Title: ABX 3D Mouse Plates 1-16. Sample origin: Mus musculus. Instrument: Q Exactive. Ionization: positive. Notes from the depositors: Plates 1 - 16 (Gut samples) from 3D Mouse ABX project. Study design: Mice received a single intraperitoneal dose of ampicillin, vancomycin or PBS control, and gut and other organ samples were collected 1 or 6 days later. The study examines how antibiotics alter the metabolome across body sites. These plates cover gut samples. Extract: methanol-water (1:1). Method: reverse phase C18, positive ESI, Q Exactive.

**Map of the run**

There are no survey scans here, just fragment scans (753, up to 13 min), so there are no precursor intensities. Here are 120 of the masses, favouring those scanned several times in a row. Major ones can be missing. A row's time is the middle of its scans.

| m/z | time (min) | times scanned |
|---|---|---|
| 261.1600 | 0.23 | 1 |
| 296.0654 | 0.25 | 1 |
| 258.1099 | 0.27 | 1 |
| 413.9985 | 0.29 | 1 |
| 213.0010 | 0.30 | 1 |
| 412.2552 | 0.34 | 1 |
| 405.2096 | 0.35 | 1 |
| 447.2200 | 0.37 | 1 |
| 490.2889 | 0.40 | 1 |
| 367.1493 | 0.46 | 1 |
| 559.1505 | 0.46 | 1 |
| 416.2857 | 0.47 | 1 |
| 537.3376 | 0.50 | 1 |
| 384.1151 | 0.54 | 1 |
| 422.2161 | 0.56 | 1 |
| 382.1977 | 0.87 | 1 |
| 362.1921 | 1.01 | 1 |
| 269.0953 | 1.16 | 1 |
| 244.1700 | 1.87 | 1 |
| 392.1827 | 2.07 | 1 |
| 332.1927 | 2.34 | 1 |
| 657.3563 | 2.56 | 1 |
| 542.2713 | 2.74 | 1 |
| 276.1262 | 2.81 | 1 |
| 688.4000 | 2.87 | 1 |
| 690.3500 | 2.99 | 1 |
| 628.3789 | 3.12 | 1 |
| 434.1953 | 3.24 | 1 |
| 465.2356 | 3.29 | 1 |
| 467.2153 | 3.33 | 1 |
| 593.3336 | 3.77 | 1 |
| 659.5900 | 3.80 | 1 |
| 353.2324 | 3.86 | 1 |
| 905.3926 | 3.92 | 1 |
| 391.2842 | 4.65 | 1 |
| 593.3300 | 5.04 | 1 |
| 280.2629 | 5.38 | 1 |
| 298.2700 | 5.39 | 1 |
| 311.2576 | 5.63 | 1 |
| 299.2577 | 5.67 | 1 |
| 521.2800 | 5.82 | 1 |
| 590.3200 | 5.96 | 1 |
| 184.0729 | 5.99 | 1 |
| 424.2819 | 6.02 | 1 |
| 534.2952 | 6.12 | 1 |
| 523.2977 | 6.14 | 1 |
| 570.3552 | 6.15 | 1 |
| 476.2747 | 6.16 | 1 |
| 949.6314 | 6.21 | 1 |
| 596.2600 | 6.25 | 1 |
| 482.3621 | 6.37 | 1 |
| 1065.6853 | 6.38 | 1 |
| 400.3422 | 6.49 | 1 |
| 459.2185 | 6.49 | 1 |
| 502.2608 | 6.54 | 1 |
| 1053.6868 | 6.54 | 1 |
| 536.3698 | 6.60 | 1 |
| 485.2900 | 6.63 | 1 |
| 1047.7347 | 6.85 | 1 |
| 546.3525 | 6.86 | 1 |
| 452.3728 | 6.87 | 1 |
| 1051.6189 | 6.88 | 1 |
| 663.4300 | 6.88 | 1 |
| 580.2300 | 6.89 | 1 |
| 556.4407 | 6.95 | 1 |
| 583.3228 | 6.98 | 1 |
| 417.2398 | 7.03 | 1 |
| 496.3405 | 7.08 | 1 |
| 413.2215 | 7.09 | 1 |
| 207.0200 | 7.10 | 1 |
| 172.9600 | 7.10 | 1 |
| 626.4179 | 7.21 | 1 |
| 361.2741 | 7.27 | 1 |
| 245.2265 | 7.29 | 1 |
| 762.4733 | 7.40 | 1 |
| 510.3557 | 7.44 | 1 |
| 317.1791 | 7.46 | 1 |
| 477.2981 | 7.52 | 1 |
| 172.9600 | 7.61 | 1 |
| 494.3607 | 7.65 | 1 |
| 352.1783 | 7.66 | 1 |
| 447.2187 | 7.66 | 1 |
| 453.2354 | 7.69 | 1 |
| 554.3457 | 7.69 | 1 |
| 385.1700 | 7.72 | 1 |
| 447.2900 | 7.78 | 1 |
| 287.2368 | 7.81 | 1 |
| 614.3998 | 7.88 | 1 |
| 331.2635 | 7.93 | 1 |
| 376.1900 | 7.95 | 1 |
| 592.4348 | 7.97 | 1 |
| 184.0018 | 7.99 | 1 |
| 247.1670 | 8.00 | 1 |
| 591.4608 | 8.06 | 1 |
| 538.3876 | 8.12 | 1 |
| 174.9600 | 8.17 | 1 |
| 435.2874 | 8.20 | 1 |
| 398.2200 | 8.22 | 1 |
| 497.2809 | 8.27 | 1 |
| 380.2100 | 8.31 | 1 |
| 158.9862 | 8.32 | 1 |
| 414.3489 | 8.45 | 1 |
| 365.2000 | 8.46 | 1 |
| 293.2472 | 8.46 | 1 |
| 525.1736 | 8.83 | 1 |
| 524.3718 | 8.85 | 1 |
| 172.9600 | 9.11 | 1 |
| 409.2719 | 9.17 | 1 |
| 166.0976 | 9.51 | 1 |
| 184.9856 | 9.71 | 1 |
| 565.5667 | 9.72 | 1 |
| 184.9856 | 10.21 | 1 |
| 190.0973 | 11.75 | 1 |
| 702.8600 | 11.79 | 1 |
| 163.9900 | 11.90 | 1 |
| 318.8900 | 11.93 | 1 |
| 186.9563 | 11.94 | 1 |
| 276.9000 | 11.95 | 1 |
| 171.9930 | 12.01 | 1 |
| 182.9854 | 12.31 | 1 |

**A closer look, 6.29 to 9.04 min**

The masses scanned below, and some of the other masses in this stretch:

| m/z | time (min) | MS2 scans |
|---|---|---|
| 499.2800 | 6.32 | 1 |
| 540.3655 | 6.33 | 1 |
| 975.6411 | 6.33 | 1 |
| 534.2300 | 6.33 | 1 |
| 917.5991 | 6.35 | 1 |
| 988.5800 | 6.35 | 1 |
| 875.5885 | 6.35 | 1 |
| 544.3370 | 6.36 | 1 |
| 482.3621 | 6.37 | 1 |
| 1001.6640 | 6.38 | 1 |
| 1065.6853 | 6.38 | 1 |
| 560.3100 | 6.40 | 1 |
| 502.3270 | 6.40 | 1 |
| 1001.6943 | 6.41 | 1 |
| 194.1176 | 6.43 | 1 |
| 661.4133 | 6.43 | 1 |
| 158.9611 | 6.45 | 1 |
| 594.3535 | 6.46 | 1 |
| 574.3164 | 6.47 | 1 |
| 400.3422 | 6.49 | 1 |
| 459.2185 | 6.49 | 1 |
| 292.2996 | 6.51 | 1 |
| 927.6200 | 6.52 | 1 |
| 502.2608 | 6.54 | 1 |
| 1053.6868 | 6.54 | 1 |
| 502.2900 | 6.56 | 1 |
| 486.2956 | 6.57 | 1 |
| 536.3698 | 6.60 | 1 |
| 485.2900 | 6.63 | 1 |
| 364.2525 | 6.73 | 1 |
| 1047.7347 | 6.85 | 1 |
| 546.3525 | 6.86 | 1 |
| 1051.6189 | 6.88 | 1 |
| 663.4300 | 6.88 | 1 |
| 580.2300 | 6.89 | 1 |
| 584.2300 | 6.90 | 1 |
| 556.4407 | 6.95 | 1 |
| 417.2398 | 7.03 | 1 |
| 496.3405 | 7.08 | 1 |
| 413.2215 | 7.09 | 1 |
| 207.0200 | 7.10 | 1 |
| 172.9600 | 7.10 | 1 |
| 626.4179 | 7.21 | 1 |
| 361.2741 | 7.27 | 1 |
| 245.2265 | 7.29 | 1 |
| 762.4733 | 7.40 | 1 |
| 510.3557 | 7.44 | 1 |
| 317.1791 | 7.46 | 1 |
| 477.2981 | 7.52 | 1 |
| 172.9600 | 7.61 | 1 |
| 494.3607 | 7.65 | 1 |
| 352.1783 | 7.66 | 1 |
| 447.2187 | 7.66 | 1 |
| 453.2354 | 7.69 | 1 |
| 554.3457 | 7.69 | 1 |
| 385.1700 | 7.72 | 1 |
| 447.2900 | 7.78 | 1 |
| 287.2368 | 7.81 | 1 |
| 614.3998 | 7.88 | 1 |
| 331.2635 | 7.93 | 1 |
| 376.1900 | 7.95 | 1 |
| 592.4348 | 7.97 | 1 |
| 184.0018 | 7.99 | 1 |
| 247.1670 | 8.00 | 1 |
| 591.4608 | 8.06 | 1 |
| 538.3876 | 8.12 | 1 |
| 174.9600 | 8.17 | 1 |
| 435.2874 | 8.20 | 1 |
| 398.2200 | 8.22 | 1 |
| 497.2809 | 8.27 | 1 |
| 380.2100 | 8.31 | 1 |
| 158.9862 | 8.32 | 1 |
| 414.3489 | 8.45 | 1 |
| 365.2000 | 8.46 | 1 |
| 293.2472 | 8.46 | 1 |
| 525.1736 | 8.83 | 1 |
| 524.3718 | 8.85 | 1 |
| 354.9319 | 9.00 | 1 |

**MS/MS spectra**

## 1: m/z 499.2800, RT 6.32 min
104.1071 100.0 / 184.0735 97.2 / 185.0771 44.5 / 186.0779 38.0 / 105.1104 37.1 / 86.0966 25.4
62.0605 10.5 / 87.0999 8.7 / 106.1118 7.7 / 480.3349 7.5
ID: Fragments with one fitting formula: 104.1071 C5H14NO+, 86.0966 C5H12N+, 62.0605 C2H8NO+. Possible markers: 104.1071 (choline).

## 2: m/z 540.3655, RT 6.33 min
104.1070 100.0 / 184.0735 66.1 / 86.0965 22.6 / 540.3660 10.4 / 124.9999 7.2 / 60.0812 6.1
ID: Ion C26H55NO8P+, likely [M+H]+ of C26H54NO8P; structure open. Confidence 0.95. Likely class: Glycerophospholipids.
Peaks: 60.0812 C3H10N+ | 86.0965 C5H12N+ | 104.1070 C5H14NO+ | 124.9999 C2H6O4P+ | 184.0735 C5H15NO4P+ | 540.3660 precursor

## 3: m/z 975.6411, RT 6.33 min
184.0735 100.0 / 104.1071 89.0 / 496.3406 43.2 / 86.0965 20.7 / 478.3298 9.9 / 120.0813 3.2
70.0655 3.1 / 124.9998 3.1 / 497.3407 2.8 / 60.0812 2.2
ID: Fragments with one fitting formula: 104.1071 C5H14NO+, 86.0965 C5H12N+. Possible markers: 104.1071 (choline).

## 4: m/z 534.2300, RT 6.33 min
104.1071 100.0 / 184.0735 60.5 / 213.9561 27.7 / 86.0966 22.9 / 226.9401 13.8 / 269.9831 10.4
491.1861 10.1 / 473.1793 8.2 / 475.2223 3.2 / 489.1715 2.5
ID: Fragments with one fitting formula: 104.1071 C5H14NO+, 86.0966 C5H12N+. Possible markers: 104.1071 (choline).

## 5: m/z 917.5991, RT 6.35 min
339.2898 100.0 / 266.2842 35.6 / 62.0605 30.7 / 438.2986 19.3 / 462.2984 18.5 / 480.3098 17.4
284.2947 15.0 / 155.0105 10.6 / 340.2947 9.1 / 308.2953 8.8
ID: Best ion formula, uncertain: C44H91N2O13P2+. Another ion of the same compound would help confirm this. Confidence 0.66.
Peaks: 62.0605 C2H8NO+ | 155.0105 C3H8O5P+ | 266.2842 C18H36N+ | 284.2947 C18H38NO+ | 308.2953 C20H38NO+ | 339.2898 C21H39O3+ | 438.2986 C21H45NO6P+ | 462.2984 C23H45NO6P+

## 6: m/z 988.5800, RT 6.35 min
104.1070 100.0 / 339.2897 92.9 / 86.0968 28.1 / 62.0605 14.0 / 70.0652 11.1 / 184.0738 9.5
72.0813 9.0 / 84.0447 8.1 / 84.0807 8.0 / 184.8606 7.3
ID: Fragments with one fitting formula: 104.1070 C5H14NO+, 86.0968 C5H12N+, 84.0807 C5H10N+, 84.0447 C4H6NO+, 72.0813 C4H10N+, 70.0652 C4H8N+, 62.0605 C2H8NO+. Possible markers: 104.1070 (choline).

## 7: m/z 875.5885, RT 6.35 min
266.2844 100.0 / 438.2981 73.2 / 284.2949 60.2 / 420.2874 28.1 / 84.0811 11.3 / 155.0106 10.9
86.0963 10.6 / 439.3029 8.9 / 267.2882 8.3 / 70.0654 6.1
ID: Best ion formula, uncertain: C42H89N2O12P2+. Confidence 0.58.
Peaks: 70.0654 C4H8N+ | 84.0811 C5H10N+ | 86.0963 C5H12N+ | 155.0106 C3H8O5P+ | 266.2844 C18H36N+ | 284.2949 C18H38NO+ | 420.2874 C21H43NO5P+ | 438.2981 C21H45NO6P+

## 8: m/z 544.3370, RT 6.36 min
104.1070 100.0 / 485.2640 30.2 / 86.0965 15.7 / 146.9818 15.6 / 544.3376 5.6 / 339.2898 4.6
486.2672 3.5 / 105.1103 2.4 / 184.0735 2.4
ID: C26H52NO7P, seen as [M+Na]+: LPC 18:1. The chain is known only by its carbons and double bonds. Compound class: lysophosphatidylcholine.
Peaks: 86.0965 C5H12N+ | 104.1070 C5H14NO+ | 146.9818 C2H5NaO4P+ | 339.2898 C21H39O3+ | 485.2640 C23H43NaO7P+ | 544.3376 precursor

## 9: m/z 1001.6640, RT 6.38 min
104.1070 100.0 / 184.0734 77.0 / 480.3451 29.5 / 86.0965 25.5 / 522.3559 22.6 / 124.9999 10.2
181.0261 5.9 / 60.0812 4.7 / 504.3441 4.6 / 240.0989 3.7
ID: Fragments with one fitting formula: 104.1070 C5H14NO+, 86.0965 C5H12N+. Possible markers: 104.1070 (choline).

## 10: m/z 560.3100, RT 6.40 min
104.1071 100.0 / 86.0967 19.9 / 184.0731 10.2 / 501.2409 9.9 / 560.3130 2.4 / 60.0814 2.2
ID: Elutes with scan 8, and together they fit one molecule, C26H52NO7P, as [M+Na]+ there and [M+K]+ here. Likely the lipid LPC 18:1 (C26H52NO7P, [M+K]+). Confidence 0.88.
Peaks: 86.0967 C5H12N+ | 104.1071 C5H14NO+ | 560.3130 precursor

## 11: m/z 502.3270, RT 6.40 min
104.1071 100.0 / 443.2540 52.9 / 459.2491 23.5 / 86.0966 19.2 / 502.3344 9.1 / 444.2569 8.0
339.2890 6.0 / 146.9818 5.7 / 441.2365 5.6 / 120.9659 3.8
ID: Ion C24H50NNaO6P+, likely [M+Na]+ of C24H50NO6P; structure open. Confidence 0.99. Likely class: Glycerophospholipids.
Peaks: 86.0966 C5H12N+ | 104.1071 C5H14NO+ | 146.9818 C2H5NaO4P+ | 339.2890 C21H39O3+ | 443.2540 C21H41NaO6P+

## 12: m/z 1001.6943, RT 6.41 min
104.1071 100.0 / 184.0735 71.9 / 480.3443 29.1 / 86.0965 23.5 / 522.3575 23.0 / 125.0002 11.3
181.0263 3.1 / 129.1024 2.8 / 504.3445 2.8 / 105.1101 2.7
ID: Fragments with one fitting formula: 104.1071 C5H14NO+, 86.0965 C5H12N+. Possible markers: 104.1071 (choline).

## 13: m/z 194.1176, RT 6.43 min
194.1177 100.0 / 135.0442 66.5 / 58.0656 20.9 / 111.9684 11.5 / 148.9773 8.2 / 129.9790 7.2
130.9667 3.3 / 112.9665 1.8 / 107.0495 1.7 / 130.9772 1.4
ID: Composition C11H16NO2+; not identified further. A better scan would help confirm this. Confidence 0.98.
Peaks: 58.0656 C3H8N+ | 135.0442 C8H7O2+ | 194.1177 precursor
Structure candidates for C11H16NO2 [M]+, most likely first: (4-carboxyphenyl)methyl-trimethylazanium, C[N+](C)(C)Cc1ccc(C(=O)O)cc1: 0.34 | something else: 0.66

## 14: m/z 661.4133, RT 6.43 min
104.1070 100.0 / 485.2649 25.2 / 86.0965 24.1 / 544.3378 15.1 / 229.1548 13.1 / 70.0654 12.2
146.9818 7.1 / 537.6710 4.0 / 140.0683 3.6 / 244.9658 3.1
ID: Fragments with one fitting formula: 104.1070 C5H14NO+, 86.0965 C5H12N+, 70.0654 C4H8N+. Possible markers: 104.1070 (choline), 86.0965 (leucine or isoleucine immonium).

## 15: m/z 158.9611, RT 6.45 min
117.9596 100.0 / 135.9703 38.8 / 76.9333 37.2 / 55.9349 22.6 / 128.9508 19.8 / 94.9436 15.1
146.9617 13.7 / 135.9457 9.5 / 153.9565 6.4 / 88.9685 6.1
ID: Probably not a sample metabolite as such: calcium adduct ion, CaC4H2NO2Na+. Confidence 0.69.

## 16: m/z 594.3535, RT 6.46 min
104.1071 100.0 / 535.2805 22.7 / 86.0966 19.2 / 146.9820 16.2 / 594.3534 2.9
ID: A weak lead: LPC 22:4, C30H54NO7P, [M+Na]+. Confidence 0.62.
Peaks: 86.0966 C5H12N+ | 104.1071 C5H14NO+ | 146.9820 C2H5NaO4P+ | 535.2805 C27H45NaO7P+ | 594.3534 precursor

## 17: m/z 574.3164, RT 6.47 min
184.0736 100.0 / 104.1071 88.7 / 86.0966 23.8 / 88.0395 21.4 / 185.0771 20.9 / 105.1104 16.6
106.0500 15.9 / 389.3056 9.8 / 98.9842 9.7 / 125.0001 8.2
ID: Likely the lipid LPS 22:4 (C28H48NO9P, [M+H]+). Confidence 0.72.
Peaks: 86.0966 C5H12N+ | 88.0395 C3H6NO2+ | 98.9842 H4O4P+ | 104.1071 C5H14NO+ | 106.0500 C3H8NO3+ | 125.0001 C2H6O4P+ | 184.0736 C5H15NO4P+ | 389.3056 C25H41O3+

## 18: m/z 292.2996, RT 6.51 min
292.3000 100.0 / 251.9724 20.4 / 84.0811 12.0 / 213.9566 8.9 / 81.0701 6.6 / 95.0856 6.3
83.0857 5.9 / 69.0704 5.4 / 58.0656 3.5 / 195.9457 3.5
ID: Best ion formula, uncertain: C20H38N+. A better scan would help confirm this. Confidence 0.75.
Peaks: 58.0656 C3H8N+ | 69.0704 C5H9+ | 81.0701 C6H9+ | 83.0857 C6H11+ | 84.0811 C5H10N+ | 95.0856 C7H11+ | 292.3000 precursor

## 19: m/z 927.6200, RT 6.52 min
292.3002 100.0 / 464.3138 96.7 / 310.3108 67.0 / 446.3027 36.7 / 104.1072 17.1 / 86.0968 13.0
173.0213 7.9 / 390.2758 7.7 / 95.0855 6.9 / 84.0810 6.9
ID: Best ion formula, uncertain: C46H93N2O12P2+. Confidence 0.54.
Peaks: 84.0810 C5H10N+ | 86.0968 C5H12N+ | 95.0855 C7H11+ | 104.1072 C5H14NO+ | 173.0213 C3H10O6P+ | 292.3002 C20H38N+ | 310.3108 C20H40NO+ | 390.2758 C20H41NO4P+ | 446.3027 C23H45NO5P+ | 464.3138 C23H47NO6P+

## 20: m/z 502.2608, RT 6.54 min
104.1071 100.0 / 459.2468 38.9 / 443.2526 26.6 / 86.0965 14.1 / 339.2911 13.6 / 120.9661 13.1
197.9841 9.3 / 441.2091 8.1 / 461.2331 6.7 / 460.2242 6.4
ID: Fragments with one fitting formula: 104.1071 C5H14NO+, 86.0965 C5H12N+. Possible markers: 104.1071 (choline).

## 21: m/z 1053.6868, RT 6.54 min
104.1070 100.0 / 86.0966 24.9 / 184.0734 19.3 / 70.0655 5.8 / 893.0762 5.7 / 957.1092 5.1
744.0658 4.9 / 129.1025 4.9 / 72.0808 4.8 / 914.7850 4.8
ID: Fragments with one fitting formula: 104.1070 C5H14NO+, 86.0966 C5H12N+, 70.0655 C4H8N+. Possible markers: 104.1070 (choline).

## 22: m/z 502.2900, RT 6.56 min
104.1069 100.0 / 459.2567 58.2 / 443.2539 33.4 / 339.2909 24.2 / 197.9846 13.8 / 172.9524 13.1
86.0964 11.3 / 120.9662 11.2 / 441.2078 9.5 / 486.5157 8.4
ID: Ion C23H46NNaO7P+, likely [M+Na]+ of C23H46NO7P; structure open. Confidence 0.91. Likely class: Glycerophospholipids. A better scan would help confirm this.
Peaks: 86.0964 C5H12N+ | 104.1069 C5H14NO+ | 339.2909 C21H39O3+ | 443.2539 C21H41NaO6P+

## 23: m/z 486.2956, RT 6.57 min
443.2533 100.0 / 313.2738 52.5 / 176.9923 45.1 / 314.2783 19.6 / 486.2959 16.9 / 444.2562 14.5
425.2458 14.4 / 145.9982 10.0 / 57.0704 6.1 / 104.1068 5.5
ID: Likely the lipid LPE O-18:2 (C23H46NO6P, [M+Na]+). Confidence 0.84.
Peaks: 57.0704 C4H9+ | 104.1068 C5H14NO+ | 145.9982 C2H6NNaO3P+ | 176.9923 C3H7NaO5P+ | 313.2738 C19H37O3+ | 443.2533 C21H41NaO6P+ | 486.2959 precursor

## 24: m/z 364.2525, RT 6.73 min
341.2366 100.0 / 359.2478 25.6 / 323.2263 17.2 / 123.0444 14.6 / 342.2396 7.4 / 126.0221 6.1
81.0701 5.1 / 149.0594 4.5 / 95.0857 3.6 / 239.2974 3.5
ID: Fragments with one fitting formula: 123.0444 C7H7O2+, 81.0701 C6H9+.

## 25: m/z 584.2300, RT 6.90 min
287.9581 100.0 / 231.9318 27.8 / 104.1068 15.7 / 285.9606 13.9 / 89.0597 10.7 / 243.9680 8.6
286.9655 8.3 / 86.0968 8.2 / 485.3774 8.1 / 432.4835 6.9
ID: Fragments with one fitting formula: 104.1068 C5H14NO+, 89.0597 C4H9O2+, 86.0968 C5H12N+. Possible markers: 104.1068 (choline).

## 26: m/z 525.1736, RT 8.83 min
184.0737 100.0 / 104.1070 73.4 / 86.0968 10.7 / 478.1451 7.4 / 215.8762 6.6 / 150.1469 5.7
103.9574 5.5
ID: Fragments with one fitting formula: 104.1070 C5H14NO+, 86.0968 C5H12N+. Possible markers: 104.1070 (choline).

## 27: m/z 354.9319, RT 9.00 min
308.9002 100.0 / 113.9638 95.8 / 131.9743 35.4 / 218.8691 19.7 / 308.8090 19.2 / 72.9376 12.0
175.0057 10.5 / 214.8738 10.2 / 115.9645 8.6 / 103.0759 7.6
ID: Reads as inorganic or metal-containing ion. Confidence 0.80.

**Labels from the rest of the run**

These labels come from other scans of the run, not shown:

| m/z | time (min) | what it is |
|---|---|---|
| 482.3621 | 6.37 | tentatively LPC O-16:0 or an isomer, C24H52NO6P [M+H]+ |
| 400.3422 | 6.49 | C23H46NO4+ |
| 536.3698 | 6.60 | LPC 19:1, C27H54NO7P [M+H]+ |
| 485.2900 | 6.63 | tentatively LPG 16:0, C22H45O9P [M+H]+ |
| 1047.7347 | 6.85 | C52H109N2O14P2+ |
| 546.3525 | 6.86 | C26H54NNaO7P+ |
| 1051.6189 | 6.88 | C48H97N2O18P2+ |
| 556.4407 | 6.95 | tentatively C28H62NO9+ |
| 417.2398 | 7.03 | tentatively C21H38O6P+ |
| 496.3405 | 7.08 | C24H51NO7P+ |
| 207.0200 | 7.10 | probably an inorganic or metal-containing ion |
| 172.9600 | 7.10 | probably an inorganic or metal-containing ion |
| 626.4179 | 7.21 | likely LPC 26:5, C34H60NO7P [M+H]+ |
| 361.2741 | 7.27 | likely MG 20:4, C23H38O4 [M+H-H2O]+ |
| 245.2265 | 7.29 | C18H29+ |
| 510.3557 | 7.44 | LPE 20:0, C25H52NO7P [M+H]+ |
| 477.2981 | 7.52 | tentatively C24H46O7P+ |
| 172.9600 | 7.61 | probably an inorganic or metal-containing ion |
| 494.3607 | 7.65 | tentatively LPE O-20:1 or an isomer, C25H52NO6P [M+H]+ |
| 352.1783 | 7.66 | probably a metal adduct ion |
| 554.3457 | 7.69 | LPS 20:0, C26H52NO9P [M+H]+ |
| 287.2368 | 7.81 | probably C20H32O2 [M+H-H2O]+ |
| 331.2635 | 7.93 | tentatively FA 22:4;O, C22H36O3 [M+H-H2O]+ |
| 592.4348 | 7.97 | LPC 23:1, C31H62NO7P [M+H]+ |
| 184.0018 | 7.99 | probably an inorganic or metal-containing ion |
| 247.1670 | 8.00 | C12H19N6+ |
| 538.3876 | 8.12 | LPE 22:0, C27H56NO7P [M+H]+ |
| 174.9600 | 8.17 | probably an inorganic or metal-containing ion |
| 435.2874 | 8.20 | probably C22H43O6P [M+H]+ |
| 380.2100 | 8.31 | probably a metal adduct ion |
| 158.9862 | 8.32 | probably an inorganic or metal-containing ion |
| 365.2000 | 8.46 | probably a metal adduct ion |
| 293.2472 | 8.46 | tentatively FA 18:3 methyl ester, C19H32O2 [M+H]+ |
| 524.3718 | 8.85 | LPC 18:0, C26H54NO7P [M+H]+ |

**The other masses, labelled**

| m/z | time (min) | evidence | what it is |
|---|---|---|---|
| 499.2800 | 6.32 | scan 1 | unknown |
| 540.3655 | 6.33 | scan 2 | probably C26H54NO8P [M+H]+ |
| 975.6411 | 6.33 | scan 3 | unknown |
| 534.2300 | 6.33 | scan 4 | unknown |
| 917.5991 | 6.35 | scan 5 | tentatively C44H91N2O13P2+ |
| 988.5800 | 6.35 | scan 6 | unknown |
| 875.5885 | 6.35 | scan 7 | tentatively C42H89N2O12P2+ |
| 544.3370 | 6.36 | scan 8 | putatively LPC 18:1, C26H52NO7P [M+Na]+ |
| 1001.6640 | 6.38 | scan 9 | unknown |
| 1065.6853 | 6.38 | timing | probably [2M+Na]+ of the molecule that gives 544.3370 (putatively LPC 18:1) |
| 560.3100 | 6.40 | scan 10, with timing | probably [M+K]+ of the molecule that gives 544.3370 (putatively LPC 18:1) |
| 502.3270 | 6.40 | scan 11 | probably C24H50NO6P [M+Na]+ |
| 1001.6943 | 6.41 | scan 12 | unknown |
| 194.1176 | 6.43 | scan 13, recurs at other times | probably C11H16NO2+ (perhaps background, or a peak's tail) |
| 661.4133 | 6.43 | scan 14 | unknown |
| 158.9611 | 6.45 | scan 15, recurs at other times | probably a calcium adduct ion (perhaps background, or a peak's tail) |
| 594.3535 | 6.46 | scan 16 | tentatively LPC 22:4, C30H54NO7P [M+Na]+ |
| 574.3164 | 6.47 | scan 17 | likely LPS 22:4, C28H48NO9P [M+H]+ |
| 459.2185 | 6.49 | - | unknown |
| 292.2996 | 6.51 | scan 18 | tentatively C20H38N+ |
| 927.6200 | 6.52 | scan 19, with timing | probably [2M+H]+ of the molecule that gives 486.2956 (likely LPE O-18:2) |
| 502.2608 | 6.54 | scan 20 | unknown |
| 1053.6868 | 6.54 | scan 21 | unknown |
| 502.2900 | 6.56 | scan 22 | probably C23H46NO7P [M+Na]+ |
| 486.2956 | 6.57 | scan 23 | likely LPE O-18:2, C23H46NO6P [M+Na]+ |
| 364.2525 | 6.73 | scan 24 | unknown |
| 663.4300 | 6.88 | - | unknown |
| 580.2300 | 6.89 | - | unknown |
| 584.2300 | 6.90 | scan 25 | unknown |
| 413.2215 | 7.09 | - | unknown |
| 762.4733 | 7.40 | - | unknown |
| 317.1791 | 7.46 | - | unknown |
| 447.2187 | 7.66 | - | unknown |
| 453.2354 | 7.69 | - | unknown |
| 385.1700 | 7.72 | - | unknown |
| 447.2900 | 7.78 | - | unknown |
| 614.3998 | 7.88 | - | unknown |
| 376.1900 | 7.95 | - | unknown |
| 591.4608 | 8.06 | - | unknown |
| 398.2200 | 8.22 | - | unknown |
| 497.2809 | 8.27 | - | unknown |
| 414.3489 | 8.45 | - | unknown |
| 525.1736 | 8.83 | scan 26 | unknown |
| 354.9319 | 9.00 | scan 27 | probably an inorganic or metal-containing ion |

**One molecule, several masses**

- At 6.36 min, 3 masses probably come from one molecule, putatively LPC 18:1 (C26H52NO7P): 544.3370 [M+Na]+, 560.3100 [M+K]+ and 1065.6853 [2M+Na]+.
- At 6.57 min, 2 masses probably come from one molecule, likely LPE O-18:2 (C23H46NO6P): 486.2956 [M+Na]+ and 927.6200 [2M+H]+.